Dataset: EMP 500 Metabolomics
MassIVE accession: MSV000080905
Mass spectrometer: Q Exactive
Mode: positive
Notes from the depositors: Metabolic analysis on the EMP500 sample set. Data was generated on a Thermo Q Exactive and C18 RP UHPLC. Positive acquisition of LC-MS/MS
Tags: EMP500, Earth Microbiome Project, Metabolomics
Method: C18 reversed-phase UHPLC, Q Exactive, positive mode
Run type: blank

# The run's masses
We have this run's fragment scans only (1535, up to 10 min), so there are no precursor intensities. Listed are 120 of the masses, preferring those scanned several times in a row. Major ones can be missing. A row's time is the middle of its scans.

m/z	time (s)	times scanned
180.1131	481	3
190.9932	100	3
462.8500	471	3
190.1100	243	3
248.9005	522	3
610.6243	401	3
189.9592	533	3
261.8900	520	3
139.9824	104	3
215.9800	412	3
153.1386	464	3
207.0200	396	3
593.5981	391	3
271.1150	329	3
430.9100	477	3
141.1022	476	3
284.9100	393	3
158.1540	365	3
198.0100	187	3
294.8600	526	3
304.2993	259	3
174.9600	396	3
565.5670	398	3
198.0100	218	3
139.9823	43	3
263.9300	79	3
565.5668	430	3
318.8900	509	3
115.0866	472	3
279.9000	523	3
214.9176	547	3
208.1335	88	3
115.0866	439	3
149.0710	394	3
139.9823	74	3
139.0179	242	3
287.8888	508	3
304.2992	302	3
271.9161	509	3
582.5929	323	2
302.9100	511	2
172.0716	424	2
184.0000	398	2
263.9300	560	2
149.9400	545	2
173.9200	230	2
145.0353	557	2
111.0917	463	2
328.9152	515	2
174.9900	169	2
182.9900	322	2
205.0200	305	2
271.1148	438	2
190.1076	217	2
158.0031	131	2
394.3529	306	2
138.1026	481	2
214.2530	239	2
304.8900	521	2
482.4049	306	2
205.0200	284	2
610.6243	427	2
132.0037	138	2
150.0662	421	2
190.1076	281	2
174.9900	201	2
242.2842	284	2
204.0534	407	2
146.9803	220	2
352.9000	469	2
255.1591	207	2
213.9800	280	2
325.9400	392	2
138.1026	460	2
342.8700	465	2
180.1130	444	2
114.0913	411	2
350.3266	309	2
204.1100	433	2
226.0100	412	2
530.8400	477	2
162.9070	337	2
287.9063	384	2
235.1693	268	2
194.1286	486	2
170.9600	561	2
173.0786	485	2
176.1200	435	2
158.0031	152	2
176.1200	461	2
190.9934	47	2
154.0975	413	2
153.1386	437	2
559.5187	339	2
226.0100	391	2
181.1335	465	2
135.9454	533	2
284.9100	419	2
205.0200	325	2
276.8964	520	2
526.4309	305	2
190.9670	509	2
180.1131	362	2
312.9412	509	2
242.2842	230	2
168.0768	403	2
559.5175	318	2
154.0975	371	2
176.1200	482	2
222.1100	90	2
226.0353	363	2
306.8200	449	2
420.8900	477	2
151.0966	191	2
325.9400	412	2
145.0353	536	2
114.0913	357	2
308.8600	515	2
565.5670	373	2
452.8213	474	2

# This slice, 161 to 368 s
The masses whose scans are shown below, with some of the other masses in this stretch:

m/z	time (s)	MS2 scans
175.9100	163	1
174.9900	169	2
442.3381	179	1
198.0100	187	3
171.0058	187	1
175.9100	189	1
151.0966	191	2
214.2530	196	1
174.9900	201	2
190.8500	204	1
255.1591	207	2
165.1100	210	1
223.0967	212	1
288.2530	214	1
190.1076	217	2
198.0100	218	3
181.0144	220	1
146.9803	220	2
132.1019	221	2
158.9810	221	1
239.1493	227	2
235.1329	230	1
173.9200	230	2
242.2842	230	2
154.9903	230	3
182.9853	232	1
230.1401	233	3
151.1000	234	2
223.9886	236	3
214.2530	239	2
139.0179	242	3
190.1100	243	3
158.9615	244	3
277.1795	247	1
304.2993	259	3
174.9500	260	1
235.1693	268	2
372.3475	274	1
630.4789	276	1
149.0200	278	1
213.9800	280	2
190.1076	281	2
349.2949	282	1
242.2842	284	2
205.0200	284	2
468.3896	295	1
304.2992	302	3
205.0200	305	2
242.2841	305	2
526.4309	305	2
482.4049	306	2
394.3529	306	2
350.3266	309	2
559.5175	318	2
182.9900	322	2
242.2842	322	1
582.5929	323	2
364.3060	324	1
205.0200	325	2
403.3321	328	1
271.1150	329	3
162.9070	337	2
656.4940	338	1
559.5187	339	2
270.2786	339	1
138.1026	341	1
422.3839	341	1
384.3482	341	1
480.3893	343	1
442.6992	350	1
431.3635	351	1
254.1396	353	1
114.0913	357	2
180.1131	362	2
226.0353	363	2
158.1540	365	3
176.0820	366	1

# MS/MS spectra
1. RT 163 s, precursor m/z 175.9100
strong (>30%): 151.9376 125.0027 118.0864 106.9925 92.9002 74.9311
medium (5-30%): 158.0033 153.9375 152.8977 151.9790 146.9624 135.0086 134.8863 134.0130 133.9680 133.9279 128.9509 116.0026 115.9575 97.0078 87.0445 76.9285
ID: Reads as inorganic or metal-containing ion.

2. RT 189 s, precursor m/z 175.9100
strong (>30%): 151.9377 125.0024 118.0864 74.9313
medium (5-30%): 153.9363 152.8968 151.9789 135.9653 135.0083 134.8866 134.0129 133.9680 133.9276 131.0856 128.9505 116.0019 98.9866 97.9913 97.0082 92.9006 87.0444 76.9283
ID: Reads as inorganic or metal-containing ion.

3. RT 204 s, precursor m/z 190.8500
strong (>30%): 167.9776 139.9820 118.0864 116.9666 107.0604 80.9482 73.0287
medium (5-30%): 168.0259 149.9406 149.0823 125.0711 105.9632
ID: Not annotated.

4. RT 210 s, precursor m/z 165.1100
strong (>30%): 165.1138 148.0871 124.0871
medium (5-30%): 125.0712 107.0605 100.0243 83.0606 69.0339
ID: Not annotated.

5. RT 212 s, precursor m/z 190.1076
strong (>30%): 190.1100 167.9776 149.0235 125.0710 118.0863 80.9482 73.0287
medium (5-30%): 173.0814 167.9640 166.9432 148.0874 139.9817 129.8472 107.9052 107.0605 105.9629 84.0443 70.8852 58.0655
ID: Tentative composition C9H12N5+. This spectrum alone may not be enough to confirm it. Much of the strong signal is not assigned to this ion.

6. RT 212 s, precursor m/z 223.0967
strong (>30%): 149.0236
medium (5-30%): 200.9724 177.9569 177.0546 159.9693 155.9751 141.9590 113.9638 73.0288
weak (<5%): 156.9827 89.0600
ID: C12H14O4, seen as [M+H]+; assigned to Diethyl phthalate, CCOC(=O)c1ccccc1C(=O)OCC. Likely class: Benzene and substituted derivatives.
Possible structures for C12H14O4 [M+H]+ (probability):
- Diethyl phthalate, CCOC(=O)c1ccccc1C(=O)OCC, p=0.93
- not listed, p=0.07
Fragment ions:
- m/z 73.0288 C3H5O2+
- m/z 89.0600 C4H9O2+
- m/z 149.0236 C8H5O3+ (C4H10O lost)
- m/z 177.0546 C10H9O3+ (C2H6O lost)

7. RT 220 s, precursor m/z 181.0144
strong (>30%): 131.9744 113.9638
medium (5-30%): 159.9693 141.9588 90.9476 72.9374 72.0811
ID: Reads as inorganic or metal-containing ion.

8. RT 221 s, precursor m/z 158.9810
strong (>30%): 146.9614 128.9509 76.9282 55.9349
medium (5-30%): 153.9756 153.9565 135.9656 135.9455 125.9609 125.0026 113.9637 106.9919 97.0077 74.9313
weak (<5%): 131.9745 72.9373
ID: Reads as inorganic or metal-containing ion.

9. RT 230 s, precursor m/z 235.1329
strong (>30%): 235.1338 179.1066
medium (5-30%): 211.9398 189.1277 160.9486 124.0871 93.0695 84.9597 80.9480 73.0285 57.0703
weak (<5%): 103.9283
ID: The ion is C14H19O3+.
Fragment ions:
- m/z 57.0703 C4H9+
- m/z 73.0285 C3H5O2+
- m/z 93.0695 C7H9+
- m/z 179.1066 C11H15O2+ (C3H4O lost)
- m/z 189.1277 C13H17O+ (CH2O2 lost)
- m/z 235.1338 precursor

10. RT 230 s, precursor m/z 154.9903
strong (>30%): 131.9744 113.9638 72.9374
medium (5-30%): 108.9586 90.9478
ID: Reads as inorganic or metal-containing ion.

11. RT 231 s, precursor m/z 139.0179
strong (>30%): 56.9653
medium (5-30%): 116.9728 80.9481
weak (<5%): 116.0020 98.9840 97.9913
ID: Reads as inorganic or metal-containing ion.

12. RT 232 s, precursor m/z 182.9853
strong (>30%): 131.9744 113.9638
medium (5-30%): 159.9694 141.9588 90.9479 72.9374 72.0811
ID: Reads as inorganic or metal-containing ion.

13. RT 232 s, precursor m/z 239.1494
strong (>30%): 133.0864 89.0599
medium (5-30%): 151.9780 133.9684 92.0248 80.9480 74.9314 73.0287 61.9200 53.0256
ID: Likely pentaethylene glycol, OCCOCCOCCOCCOCCO (C10H22O6, [M+H]+). Likely class: Organooxygen compounds.
Possible structures for C10H22O6 [M+H]+ (probability):
- pentaethylene glycol, OCCOCCOCCOCCOCCO, p=0.88
- not listed, p=0.12
Fragment ions:
- m/z 73.0287 C3H5O2+
- m/z 89.0599 C4H9O2+ (*CCOCCO)
- m/z 133.0864 C6H13O3+ (*CCOCCOCCO)

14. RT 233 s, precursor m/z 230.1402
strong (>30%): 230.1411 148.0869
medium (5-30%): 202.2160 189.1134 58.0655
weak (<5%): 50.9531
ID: The ion is C12H16N5+. A better scan would help confirm this.
Fragment ions:
- m/z 58.0655 C3H8N+
- m/z 148.0869 C8H10N3+ (C4H6N2 lost)
- m/z 189.1134 C10H13N4+ (C2H3N lost)
- m/z 230.1411 precursor

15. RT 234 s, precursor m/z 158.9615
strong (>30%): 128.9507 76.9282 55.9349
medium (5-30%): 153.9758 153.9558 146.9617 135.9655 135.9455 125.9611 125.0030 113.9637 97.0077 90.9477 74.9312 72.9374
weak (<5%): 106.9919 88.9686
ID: Reads as salt cluster ion.

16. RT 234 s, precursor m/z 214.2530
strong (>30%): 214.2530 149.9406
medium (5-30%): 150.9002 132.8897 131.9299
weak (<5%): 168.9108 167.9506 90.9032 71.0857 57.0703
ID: Tentative composition C14H32N+.

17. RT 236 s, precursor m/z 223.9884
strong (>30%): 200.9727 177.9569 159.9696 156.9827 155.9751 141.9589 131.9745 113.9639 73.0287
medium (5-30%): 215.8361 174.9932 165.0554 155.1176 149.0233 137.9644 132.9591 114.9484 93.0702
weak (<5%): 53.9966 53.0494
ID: Reads as inorganic or metal-containing ion.

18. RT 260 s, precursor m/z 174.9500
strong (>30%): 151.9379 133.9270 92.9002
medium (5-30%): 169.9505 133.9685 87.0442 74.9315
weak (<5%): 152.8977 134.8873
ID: Reads as inorganic or metal-containing ion.

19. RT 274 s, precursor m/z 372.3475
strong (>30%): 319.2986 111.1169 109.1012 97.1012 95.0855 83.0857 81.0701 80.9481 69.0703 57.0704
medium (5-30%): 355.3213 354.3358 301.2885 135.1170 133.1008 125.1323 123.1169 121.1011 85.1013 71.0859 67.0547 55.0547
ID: The ion is C22H46NO3+.
Fragment ions:
- m/z 55.0547 C4H7+
- m/z 57.0704 C4H9+
- m/z 67.0547 C5H7+
- m/z 69.0703 C5H9+
- m/z 71.0859 C5H11+
- m/z 81.0701 C6H9+
- m/z 83.0857 C6H11+
- m/z 85.1013 C6H13+
- m/z 95.0855 C7H11+
- m/z 97.1012 C7H13+
- m/z 109.1012 C8H13+
- m/z 111.1169 C8H15+
- m/z 121.1011 C9H13+
- m/z 123.1169 C9H15+
- m/z 125.1323 C9H17+
- m/z 133.1008 C10H13+
- m/z 135.1170 C10H15+
- m/z 301.2885 C22H37+
- m/z 319.2986 C22H39O+ (2 H2O + NH3 lost)
- m/z 354.3358 C22H44NO2+ (H2O lost)
- m/z 355.3213 C22H43O3+ (NH3 lost)

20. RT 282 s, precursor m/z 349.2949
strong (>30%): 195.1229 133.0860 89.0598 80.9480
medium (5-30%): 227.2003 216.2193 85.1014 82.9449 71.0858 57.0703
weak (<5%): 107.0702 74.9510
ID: Likely formula C19H40O5 ([M+H]+, ion C19H41O5+). Likely class: Organooxygen compounds.
Fragment ions:
- m/z 57.0703 C4H9+
- m/z 71.0858 C5H11+
- m/z 85.1014 C6H13+
- m/z 107.0702 C4H11O3+
- m/z 195.1229 C8H19O5+

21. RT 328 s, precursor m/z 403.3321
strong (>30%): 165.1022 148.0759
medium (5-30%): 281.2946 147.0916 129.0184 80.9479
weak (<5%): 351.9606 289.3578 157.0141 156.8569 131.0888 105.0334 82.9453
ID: Likely formula C25H42N2O2 ([M+H]+, ion C25H43N2O2+). Likely class: Benzene and substituted derivatives.
Fragment ions:
- m/z 105.0334 C7H5O+
- m/z 147.0916 C9H11N2+
- m/z 148.0759 C9H10NO+
- m/z 165.1022 C9H13N2O+
- m/z 281.2946 C18H37N2+

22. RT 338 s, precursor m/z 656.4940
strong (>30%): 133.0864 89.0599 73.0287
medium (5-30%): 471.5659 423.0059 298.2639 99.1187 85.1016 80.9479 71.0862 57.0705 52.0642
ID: Likely formula C33H66O11 ([M+NH4]+, ion C33H70NO11+).
Possible structures for C33H66O11 [M+NH4]+ (probability):
- CCCCCCCCCCCCCOCCOCCOCCOCCOCCOCCOCCOCCOCCC(=O)OC, p=0.05
- CCCCCCCCCCCCCOCCOCCOCCOCCOCCOCCOCCOCCOCCOC(C)=O, p=0.05
- CCCCCCCCCCOCCOCCOCCOCCOCCOCCOCCOCCOCCC(=O)OC(C)(C)C, p=0.03
- not listed, p=0.87
Fragment ions:
- m/z 57.0705 C4H9+
- m/z 71.0862 C5H11+
- m/z 73.0287 C3H5O2+
- m/z 85.1016 C6H13+
- m/z 89.0599 C4H9O2+
- m/z 133.0864 C6H13O3+

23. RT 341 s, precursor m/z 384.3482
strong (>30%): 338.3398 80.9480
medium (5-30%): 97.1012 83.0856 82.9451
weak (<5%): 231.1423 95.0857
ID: Tentative composition C23H46NO3+.

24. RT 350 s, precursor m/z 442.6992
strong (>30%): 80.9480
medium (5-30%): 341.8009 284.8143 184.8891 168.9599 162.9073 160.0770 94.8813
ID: Reads as inorganic or metal-containing ion.

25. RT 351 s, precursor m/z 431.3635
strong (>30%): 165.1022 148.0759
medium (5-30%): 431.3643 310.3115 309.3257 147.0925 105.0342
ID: Likely formula C27H46N2O2 ([M+H]+, ion C27H47N2O2+). Likely class: Benzene and substituted derivatives.
Fragment ions:
- m/z 105.0342 C7H5O+
- m/z 147.0925 C9H11N2+
- m/z 148.0759 C9H10NO+
- m/z 165.1022 C9H13N2O+
- m/z 309.3257 C20H41N2+
- m/z 310.3115 C20H40NO+
- m/z 431.3643 precursor

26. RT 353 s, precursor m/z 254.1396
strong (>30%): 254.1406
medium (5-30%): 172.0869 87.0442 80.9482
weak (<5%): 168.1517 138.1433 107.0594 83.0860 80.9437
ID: Not annotated.

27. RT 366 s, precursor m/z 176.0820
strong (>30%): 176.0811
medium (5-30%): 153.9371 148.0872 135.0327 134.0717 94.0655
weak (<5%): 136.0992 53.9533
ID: The ion is C9H10N3O+.
Fragment ions:
- m/z 94.0655 C6H8N+ (C3H2N2O lost)
- m/z 134.0717 C7H8N3+ (C2H2O lost)
- m/z 148.0872 C8H10N3+ (CO lost)
- m/z 176.0811 precursor

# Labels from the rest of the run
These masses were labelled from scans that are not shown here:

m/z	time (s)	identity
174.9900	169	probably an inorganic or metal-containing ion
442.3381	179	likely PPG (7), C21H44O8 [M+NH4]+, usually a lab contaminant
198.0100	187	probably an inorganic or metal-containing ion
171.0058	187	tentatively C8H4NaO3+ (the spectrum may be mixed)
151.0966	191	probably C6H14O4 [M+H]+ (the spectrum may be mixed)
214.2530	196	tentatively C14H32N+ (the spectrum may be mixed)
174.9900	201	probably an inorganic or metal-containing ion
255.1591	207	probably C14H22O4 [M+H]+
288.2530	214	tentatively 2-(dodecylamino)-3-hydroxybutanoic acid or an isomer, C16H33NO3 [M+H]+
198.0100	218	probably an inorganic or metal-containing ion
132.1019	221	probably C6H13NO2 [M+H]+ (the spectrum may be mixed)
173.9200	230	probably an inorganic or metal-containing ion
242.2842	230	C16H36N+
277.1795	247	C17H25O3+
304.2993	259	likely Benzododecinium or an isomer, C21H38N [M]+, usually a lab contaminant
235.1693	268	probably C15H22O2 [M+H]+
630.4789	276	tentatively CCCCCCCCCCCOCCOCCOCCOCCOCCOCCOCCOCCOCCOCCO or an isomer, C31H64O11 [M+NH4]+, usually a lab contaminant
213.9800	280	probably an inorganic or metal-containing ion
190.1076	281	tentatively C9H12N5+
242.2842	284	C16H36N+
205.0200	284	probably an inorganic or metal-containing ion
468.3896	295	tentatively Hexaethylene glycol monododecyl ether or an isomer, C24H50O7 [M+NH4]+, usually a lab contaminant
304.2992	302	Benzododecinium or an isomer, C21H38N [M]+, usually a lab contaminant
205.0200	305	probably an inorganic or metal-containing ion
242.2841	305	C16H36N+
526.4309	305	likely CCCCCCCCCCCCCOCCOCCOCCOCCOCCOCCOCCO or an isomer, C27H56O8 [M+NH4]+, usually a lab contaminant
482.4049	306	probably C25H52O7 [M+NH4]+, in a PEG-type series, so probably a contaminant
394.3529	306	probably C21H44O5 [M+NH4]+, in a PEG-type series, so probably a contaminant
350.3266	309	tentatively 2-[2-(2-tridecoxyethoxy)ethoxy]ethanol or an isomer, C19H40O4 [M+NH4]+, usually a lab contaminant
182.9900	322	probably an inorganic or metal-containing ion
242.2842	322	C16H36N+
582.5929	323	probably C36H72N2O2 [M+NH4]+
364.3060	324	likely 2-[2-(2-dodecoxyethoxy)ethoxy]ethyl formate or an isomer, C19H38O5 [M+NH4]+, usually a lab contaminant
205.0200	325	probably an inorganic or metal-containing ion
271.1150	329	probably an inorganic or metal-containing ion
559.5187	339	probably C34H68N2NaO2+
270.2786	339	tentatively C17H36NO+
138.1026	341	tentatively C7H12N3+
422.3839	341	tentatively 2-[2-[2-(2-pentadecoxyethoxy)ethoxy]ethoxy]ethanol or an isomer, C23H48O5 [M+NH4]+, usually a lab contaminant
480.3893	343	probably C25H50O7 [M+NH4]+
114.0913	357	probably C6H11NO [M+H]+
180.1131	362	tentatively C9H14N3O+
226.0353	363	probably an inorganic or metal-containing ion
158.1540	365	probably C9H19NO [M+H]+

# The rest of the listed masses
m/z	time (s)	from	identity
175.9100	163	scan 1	probably an inorganic or metal-containing ion
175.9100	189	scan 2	probably an inorganic or metal-containing ion
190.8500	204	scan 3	unassigned
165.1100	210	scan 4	unassigned
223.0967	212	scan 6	Diethyl phthalate, C12H14O4 [M+H]+, usually a lab contaminant
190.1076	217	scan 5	tentatively C9H12N5+ (the spectrum may be mixed)
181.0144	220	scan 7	probably an inorganic or metal-containing ion
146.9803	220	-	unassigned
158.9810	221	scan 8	probably an inorganic or metal-containing ion
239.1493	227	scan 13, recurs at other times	likely pentaethylene glycol, C10H22O6 [M+H]+, usually a lab contaminant (perhaps background, or a peak's tail)
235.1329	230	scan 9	C14H19O3+
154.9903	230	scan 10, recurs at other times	probably an inorganic or metal-containing ion (perhaps background, or a peak's tail)
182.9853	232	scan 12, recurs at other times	probably an inorganic or metal-containing ion (perhaps background, or a peak's tail)
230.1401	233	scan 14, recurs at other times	probably C12H16N5+ (perhaps background, or a peak's tail)
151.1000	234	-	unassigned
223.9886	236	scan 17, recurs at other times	probably an inorganic or metal-containing ion (perhaps background, or a peak's tail)
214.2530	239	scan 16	tentatively C14H32N+
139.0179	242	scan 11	probably an inorganic or metal-containing ion
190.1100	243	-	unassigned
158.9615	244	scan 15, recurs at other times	probably a salt cluster ion (perhaps background, or a peak's tail)
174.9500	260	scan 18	probably an inorganic or metal-containing ion
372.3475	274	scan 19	C22H46NO3+
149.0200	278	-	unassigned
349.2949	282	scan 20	probably C19H40O5 [M+H]+
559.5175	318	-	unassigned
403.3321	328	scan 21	probably C25H42N2O2 [M+H]+
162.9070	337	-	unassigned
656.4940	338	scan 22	probably C33H66O11 [M+NH4]+
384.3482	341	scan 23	tentatively C23H46NO3+
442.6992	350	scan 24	probably an inorganic or metal-containing ion
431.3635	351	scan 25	probably C27H46N2O2 [M+H]+
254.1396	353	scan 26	unassigned
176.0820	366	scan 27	C9H10N3O+